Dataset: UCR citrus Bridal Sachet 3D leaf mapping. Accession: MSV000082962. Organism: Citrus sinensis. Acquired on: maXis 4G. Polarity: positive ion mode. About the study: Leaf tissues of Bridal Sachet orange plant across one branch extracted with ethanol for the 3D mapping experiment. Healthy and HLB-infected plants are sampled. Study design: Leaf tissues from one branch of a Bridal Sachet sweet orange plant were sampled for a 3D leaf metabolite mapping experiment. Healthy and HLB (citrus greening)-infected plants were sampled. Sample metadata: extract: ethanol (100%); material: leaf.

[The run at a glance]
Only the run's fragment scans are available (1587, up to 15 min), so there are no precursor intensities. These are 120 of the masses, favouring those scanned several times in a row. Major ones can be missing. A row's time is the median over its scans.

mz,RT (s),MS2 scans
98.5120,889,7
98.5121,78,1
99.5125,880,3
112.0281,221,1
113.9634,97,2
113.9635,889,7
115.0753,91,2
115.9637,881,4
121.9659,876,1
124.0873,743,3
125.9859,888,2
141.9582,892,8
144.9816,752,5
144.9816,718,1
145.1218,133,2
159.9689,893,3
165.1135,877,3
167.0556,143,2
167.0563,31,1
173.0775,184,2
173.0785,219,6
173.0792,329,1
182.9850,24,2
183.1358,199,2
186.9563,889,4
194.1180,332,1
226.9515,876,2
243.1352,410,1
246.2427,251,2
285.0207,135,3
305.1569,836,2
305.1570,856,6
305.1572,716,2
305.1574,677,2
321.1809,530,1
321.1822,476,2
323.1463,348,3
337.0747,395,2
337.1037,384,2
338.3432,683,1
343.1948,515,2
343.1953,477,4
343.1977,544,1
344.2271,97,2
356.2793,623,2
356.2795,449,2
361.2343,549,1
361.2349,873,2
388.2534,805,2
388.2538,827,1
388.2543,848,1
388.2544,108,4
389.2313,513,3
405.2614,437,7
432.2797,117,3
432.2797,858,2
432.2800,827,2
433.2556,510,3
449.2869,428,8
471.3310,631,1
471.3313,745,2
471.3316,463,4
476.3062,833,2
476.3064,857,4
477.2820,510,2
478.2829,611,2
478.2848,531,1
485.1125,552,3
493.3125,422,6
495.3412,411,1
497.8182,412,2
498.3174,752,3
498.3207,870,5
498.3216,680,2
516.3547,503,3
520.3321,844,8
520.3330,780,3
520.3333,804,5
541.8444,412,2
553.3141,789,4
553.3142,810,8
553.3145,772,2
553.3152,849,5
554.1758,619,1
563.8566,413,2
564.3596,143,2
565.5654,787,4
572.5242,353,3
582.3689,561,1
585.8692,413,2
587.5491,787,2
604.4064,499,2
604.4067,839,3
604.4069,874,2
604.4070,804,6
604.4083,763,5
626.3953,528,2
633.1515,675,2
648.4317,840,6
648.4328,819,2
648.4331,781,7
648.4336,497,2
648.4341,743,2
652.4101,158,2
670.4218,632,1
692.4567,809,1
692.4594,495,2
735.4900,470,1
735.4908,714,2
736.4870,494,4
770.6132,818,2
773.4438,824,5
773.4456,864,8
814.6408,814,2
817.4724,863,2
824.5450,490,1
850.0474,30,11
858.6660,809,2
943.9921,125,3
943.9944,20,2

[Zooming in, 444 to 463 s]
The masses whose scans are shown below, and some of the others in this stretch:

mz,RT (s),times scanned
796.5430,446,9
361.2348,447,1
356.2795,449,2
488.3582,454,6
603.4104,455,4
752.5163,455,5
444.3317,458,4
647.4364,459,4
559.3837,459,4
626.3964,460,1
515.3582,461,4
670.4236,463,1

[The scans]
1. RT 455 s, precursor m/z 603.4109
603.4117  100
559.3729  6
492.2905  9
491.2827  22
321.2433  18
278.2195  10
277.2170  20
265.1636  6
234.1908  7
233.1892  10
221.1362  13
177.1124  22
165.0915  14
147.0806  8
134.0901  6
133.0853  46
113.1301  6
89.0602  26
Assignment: C32H59O10+; most likely C32H58O10 as [M+H]+. No structure assigned. A better scan would help confirm this.
Ranked candidates for C32H58O10 [M+H]+:
0.21 Igepal CA, CC(C)(C)CC(C)(C)c1ccc(OCCOCCOCCOCCOCCOCCOCCOCCOCCO)cc1
0.79 not listed
Annotated peaks:
89.0602 C4H9O2+
147.0806 C10H11O+
221.1362 C10H21O5+
265.1636 C12H25O6+
277.2170 C18H29O2+
321.2433 C20H33O3+
491.2827 C24H43O10+
603.4117 C32H59O10+ (precursor)

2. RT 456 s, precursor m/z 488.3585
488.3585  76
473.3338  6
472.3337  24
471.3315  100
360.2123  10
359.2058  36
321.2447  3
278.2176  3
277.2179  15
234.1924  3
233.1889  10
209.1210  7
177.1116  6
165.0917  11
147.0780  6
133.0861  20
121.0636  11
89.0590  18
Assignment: [M+NH4]+ of C26H46O7, probably CC(C)(C)CC(C)(C)c1ccc(OCCOCCOCCOCCOCCOCCO)cc1. Class: Benzene and substituted derivatives.
Ranked candidates for C26H46O7 [M+NH4]+:
0.76 CC(C)(C)CC(C)(C)c1ccc(OCCOCCOCCOCCOCCOCCO)cc1
0.24 not listed
Annotated peaks:
121.0636 C8H9O+
359.2058 C18H31O7+ (piece *c1ccc(OCCOCCOCCOCCOCCOCCO)cc1)
471.3315 C26H47O7+
488.3585 C26H50NO7+ (precursor)

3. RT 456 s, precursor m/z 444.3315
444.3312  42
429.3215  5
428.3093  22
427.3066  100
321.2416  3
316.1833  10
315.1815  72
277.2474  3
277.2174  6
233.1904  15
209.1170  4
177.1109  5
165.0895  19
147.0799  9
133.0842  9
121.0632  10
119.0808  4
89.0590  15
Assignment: [M+NH4]+ of C24H42O6, probably CC(C)(C)CC(C)(C)c1ccc(OCCOCCOCCOCCOCCO)cc1. Class: Benzene and substituted derivatives.
Ranked candidates for C24H42O6 [M+NH4]+:
0.74 CC(C)(C)CC(C)(C)c1ccc(OCCOCCOCCOCCOCCO)cc1
0.05 CCCCCC(C)(C)c1ccc(OCCOCCOCCOCCOCCO)cc1
0.21 not listed
Annotated peaks:
121.0632 C8H9O+
147.0799 C10H11O+
315.1815 C16H27O6+ (piece *c1ccc(OCCOCCOCCOCCOCCO)cc1)
427.3066 C24H43O6+
444.3312 C24H46NO6+ (precursor)

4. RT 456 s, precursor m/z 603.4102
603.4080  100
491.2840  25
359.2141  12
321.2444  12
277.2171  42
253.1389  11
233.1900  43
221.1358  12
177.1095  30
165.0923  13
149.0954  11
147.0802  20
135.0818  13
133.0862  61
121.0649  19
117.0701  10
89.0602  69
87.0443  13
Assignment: Tentatively Igepal CA, CC(C)(C)CC(C)(C)c1ccc(OCCOCCOCCOCCOCCOCCOCCOCCOCCO)cc1 or a related isomer (C32H58O10, [M+H]+). Class: Benzene and substituted derivatives.
Ranked candidates for C32H58O10 [M+H]+:
0.37 Igepal CA, CC(C)(C)CC(C)(C)c1ccc(OCCOCCOCCOCCOCCOCCOCCOCCOCCO)cc1
0.03 CCCCCCCCc1ccc(OCCOCCOCCOCCOCCOCCOCCOCCOCCO)cc1
0.60 not listed
Annotated peaks:
87.0443 C4H7O2+
89.0602 C4H9O2+
117.0701 C9H9+
121.0649 C8H9O+
147.0802 C10H11O+
149.0954 C10H13O+
221.1358 C10H21O5+
277.2171 C18H29O2+
321.2444 C20H33O3+
491.2840 C24H43O10+
603.4080 C32H59O10+ (precursor)

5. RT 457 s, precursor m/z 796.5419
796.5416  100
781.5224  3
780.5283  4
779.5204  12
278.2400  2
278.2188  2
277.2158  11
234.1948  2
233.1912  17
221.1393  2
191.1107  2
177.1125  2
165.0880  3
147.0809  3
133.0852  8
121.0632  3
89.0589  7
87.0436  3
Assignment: Tentatively Triton X-100.13, CC(C)(C)CC(C)(C)c1ccc(OCCOCCOCCOCCOCCOCCOCCOCCOCCOCCOCCOCCOCCO)cc1 or a related isomer (C40H74O14, [M+NH4]+).
Ranked candidates for C40H74O14 [M+NH4]+:
0.32 Triton X-100.13, CC(C)(C)CC(C)(C)c1ccc(OCCOCCOCCOCCOCCOCCOCCOCCOCCOCCOCCOCCOCCO)cc1
0.11 CCCCCCCCc1ccc(OCCOCCOCCOCCOCCOCCOCCOCCOCCOCCOCCOCCOCCO)cc1
0.57 not listed
Annotated peaks:
87.0436 C4H7O2+
89.0589 C4H9O2+
121.0632 C8H9O+
147.0809 C10H11O+
221.1393 C10H21O5+
277.2158 C18H29O2+
796.5416 C40H78NO14+ (precursor)

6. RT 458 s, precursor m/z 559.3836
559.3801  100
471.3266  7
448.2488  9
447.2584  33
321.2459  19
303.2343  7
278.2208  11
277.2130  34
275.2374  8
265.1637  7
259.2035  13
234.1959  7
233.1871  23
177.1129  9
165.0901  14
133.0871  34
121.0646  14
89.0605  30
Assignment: Tentatively Anapoe-X-114, CC(C)(C)CC(C)(C)c1ccc(OCCOCCOCCOCCOCCOCCOCCOCCO)cc1 or a related isomer (C30H54O9, [M+H]+). Class: Benzene and substituted derivatives.
Ranked candidates for C30H54O9 [M+H]+:
0.41 Anapoe-X-114, CC(C)(C)CC(C)(C)c1ccc(OCCOCCOCCOCCOCCOCCOCCOCCO)cc1
0.59 not listed
Annotated peaks:
89.0605 C4H9O2+
121.0646 C8H9O+
259.2035 C18H27O+
265.1637 C12H25O6+
275.2374 C19H31O+
277.2130 C18H29O2+
447.2584 C22H39O9+
471.3266 C26H47O7+
559.3801 C30H55O9+ (precursor)

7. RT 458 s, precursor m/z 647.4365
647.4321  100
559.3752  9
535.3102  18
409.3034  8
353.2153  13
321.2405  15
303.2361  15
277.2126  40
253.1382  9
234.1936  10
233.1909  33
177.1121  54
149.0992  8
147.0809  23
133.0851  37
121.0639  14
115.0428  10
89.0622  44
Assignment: Ion formula probably C34H63O11+.
Ranked candidates for C34H62O11 [M+H]+:
0.13 Oxtoxynol-10, CC(C)(C)CC(C)(C)c1ccc(OCCOCCOCCOCCOCCOCCOCCOCCOCCOCCO)cc1
0.11 CC(C)(C)c1ccc(OCCOCCOCCOCCOCCOCCOCCOCCOCCOCCO)c(C(C)(C)C)c1
0.05 CCCCCCCCc1ccc(C(O)COCCOCCOCCOCCOCCOCCOCCOCCOCCO)cc1
0.04 CCCCCCCCc1ccc(OCCOCCOCCOCCOCCOCCOCCOCCOCCOCCO)cc1
0.67 not listed
Annotated peaks:
121.0639 C8H9O+
147.0809 C10H11O+
277.2126 C18H29O2+
321.2405 C20H33O3+
353.2153 C16H33O8+
535.3102 C26H47O11+
647.4321 C34H63O11+ (precursor)

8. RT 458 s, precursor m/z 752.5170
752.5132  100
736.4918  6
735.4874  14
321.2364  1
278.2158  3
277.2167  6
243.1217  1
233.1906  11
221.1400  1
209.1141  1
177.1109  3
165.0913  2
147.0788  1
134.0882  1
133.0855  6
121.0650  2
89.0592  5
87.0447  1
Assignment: C38H74NO13+; most likely C38H70O13 as [M+NH4]+. No structure assigned. A better scan would help confirm this.
Ranked candidates for C38H70O13 [M+NH4]+:
0.42 CC(C)(C)CC(C)(C)c1ccc(OCCOCCOCCOCCOCCOCCOCCOCCOCCOCCOCCOCCO)cc1
0.12 CCCCCCCCc1ccc(OCCOCCOCCOCCOCCOCCOCCOCCOCCOCCOCCOCCO)cc1
0.46 not listed
Annotated peaks:
87.0447 C4H7O2+
89.0592 C4H9O2+
121.0650 C8H9O+
147.0788 C10H11O+
243.1217 C12H19O5+
277.2167 C18H29O2+
735.4874 C38H71O13+
752.5132 C38H74NO13+ (precursor)

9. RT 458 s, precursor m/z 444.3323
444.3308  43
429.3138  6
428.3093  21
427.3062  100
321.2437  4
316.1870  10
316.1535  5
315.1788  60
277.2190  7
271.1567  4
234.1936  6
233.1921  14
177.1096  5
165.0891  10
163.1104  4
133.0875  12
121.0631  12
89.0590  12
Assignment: [M+NH4]+ of C24H42O6, probably CC(C)(C)CC(C)(C)c1ccc(OCCOCCOCCOCCOCCO)cc1. Class: Benzene and substituted derivatives.
Ranked candidates for C24H42O6 [M+NH4]+:
0.73 CC(C)(C)CC(C)(C)c1ccc(OCCOCCOCCOCCOCCO)cc1
0.05 CCCCCC(C)(C)c1ccc(OCCOCCOCCOCCOCCO)cc1
0.22 not listed
Annotated peaks:
121.0631 C8H9O+
163.1104 C11H15O+
315.1788 C16H27O6+ (piece *c1ccc(OCCOCCOCCOCCOCCO)cc1)
427.3062 C24H43O6+
444.3308 C24H46NO6+ (precursor)

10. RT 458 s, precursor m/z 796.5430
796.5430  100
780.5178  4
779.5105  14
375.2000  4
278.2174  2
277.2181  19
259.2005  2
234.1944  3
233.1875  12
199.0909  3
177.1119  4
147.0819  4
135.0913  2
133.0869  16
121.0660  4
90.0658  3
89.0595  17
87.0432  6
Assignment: The ion is C40H78NO14+. A better scan would help confirm this.
Annotated peaks:
87.0432 C4H7O2+
89.0595 C4H9O2+
375.2000 C18H31O8+
779.5105 C40H75O14+
796.5430 C40H78NO14+ (precursor)

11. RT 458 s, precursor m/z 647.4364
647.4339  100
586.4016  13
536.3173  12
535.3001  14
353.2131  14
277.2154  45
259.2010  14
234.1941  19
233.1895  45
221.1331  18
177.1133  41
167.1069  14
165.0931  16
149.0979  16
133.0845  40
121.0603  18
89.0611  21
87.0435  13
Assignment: Tentatively Oxtoxynol-10, CC(C)(C)CC(C)(C)c1ccc(OCCOCCOCCOCCOCCOCCOCCOCCOCCOCCO)cc1 or a related isomer (C34H62O11, [M+H]+).
Ranked candidates for C34H62O11 [M+H]+:
0.36 Oxtoxynol-10, CC(C)(C)CC(C)(C)c1ccc(OCCOCCOCCOCCOCCOCCOCCOCCOCCOCCO)cc1
0.06 CCCCCC(C)(C)c1ccc(OCCOCCOCCOCCOCCOCCOCCOCCOCCOCCO)cc1
0.03 CCCCCCCCc1ccc(OCCOCCOCCOCCOCCOCCOCCOCCOCCOCCO)cc1
0.55 not listed
Annotated peaks:
87.0435 C4H7O2+
167.1069 C10H15O2+
221.1331 C17H17+
277.2154 C18H29O2+
647.4339 C34H63O11+ (precursor)

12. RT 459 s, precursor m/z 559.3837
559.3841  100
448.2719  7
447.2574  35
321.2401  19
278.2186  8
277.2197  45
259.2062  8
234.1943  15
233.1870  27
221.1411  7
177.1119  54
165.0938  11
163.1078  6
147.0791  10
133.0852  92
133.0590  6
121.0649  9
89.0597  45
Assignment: Tentatively Anapoe-X-114, CC(C)(C)CC(C)(C)c1ccc(OCCOCCOCCOCCOCCOCCOCCOCCO)cc1 or a related isomer (C30H54O9, [M+H]+).
Ranked candidates for C30H54O9 [M+H]+:
0.41 Anapoe-X-114, CC(C)(C)CC(C)(C)c1ccc(OCCOCCOCCOCCOCCOCCOCCOCCO)cc1
0.59 not listed
Annotated peaks:
89.0597 C4H9O2+
121.0649 C8H9O+
147.0791 C10H11O+
259.2062 C18H27O+
321.2401 C20H33O3+
447.2574 C22H39O9+
559.3841 C30H55O9+ (precursor)

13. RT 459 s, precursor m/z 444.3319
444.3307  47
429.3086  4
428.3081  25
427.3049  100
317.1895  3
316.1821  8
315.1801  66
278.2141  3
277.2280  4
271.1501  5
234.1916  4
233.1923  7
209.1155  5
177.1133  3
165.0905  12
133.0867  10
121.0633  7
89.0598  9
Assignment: [M+NH4]+ of C24H42O6, probably CC(C)(C)CC(C)(C)c1ccc(OCCOCCOCCOCCOCCO)cc1. Class: Benzene and substituted derivatives.
Ranked candidates for C24H42O6 [M+NH4]+:
0.74 CC(C)(C)CC(C)(C)c1ccc(OCCOCCOCCOCCOCCO)cc1
0.05 CCCCCC(C)(C)c1ccc(OCCOCCOCCOCCOCCO)cc1
0.21 not listed
Annotated peaks:
121.0633 C8H9O+
209.1155 C12H17O3+
315.1801 C16H27O6+ (piece *c1ccc(OCCOCCOCCOCCOCCO)cc1)
427.3049 C24H43O6+
444.3307 C24H46NO6+ (precursor)

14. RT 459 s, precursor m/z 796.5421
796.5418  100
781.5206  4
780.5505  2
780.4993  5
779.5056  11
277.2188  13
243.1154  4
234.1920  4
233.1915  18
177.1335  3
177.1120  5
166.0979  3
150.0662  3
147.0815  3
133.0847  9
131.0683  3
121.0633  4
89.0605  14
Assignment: The ion is C40H78NO14+.
Annotated peaks:
89.0605 C4H9O2+
121.0633 C8H9O+
131.0683 C6H11O3+
243.1154 C19H15+
779.5056 C40H75O14+
796.5418 C40H78NO14+ (precursor)

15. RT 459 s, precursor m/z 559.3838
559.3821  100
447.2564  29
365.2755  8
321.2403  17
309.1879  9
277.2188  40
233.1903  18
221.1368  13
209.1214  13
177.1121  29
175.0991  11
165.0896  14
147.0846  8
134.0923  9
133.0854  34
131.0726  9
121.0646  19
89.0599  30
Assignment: The ion is C30H55O9+. Class: Benzene and substituted derivatives.
Annotated peaks:
89.0599 C4H9O2+
121.0646 C8H9O+
221.1368 C10H21O5+
309.1879 C14H29O7+
321.2403 C20H33O3+
447.2564 C22H39O9+
559.3821 C30H55O9+ (precursor)

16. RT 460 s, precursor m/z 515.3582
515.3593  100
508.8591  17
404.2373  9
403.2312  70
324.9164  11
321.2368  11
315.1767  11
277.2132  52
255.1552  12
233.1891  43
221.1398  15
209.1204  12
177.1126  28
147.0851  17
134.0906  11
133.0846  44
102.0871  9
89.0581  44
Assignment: Ion formula probably C28H51O8+.
Ranked candidates for C28H50O8 [M+H]+:
0.20 CCCCCCCCc1ccc(OCCOCCOCCOCCOCCOCCOCCO)cc1
0.10 CC(C)(C)CC(C)(C)c1ccc(OCCOCCOCCOCCOCCOCCOCCO)cc1
0.09 CCCCCCCCc1ccc(C(O)COCCOCCOCCOCCOCCOCCO)cc1
0.06 CCCCCC(C)(C)c1ccc(OCCOCCOCCOCCOCCOCCOCCO)cc1
0.55 not listed
Annotated peaks:
277.2132 C18H29O2+
315.1767 C16H27O6+
403.2312 C20H35O8+
515.3593 C28H51O8+ (precursor)

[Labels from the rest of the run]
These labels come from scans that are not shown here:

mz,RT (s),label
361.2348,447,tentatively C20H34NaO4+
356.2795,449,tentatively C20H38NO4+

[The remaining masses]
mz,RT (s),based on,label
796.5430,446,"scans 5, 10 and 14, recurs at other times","tentatively Triton X-100.13 or an isomer, C40H74O14 [M+NH4]+, usually a lab contaminant (perhaps background, or a peak's tail)"
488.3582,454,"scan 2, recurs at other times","likely CC(C)(C)CC(C)(C)c1ccc(OCCOCCOCCOCCOCCOCCO)cc1, C26H46O7 [M+NH4]+, usually a lab contaminant (perhaps background, or a peak's tail)"
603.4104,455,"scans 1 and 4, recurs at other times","tentatively Igepal CA or an isomer, C32H58O10 [M+H]+, usually a lab contaminant (perhaps background, or a peak's tail)"
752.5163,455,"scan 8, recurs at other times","probably C38H70O13 [M+NH4]+ (perhaps background, or a peak's tail)"
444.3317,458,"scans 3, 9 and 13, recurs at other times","likely CC(C)(C)CC(C)(C)c1ccc(OCCOCCOCCOCCOCCO)cc1, C24H42O6 [M+NH4]+, usually a lab contaminant (perhaps background, or a peak's tail)"
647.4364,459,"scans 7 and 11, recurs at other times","tentatively Oxtoxynol-10 or an isomer, C34H62O11 [M+H]+, usually a lab contaminant (perhaps background, or a peak's tail)"
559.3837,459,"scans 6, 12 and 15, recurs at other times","tentatively Anapoe-X-114 or an isomer, C30H54O9 [M+H]+, usually a lab contaminant (perhaps background, or a peak's tail)"
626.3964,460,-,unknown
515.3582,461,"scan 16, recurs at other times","tentatively C28H51O8+ (perhaps background, or a peak's tail)"
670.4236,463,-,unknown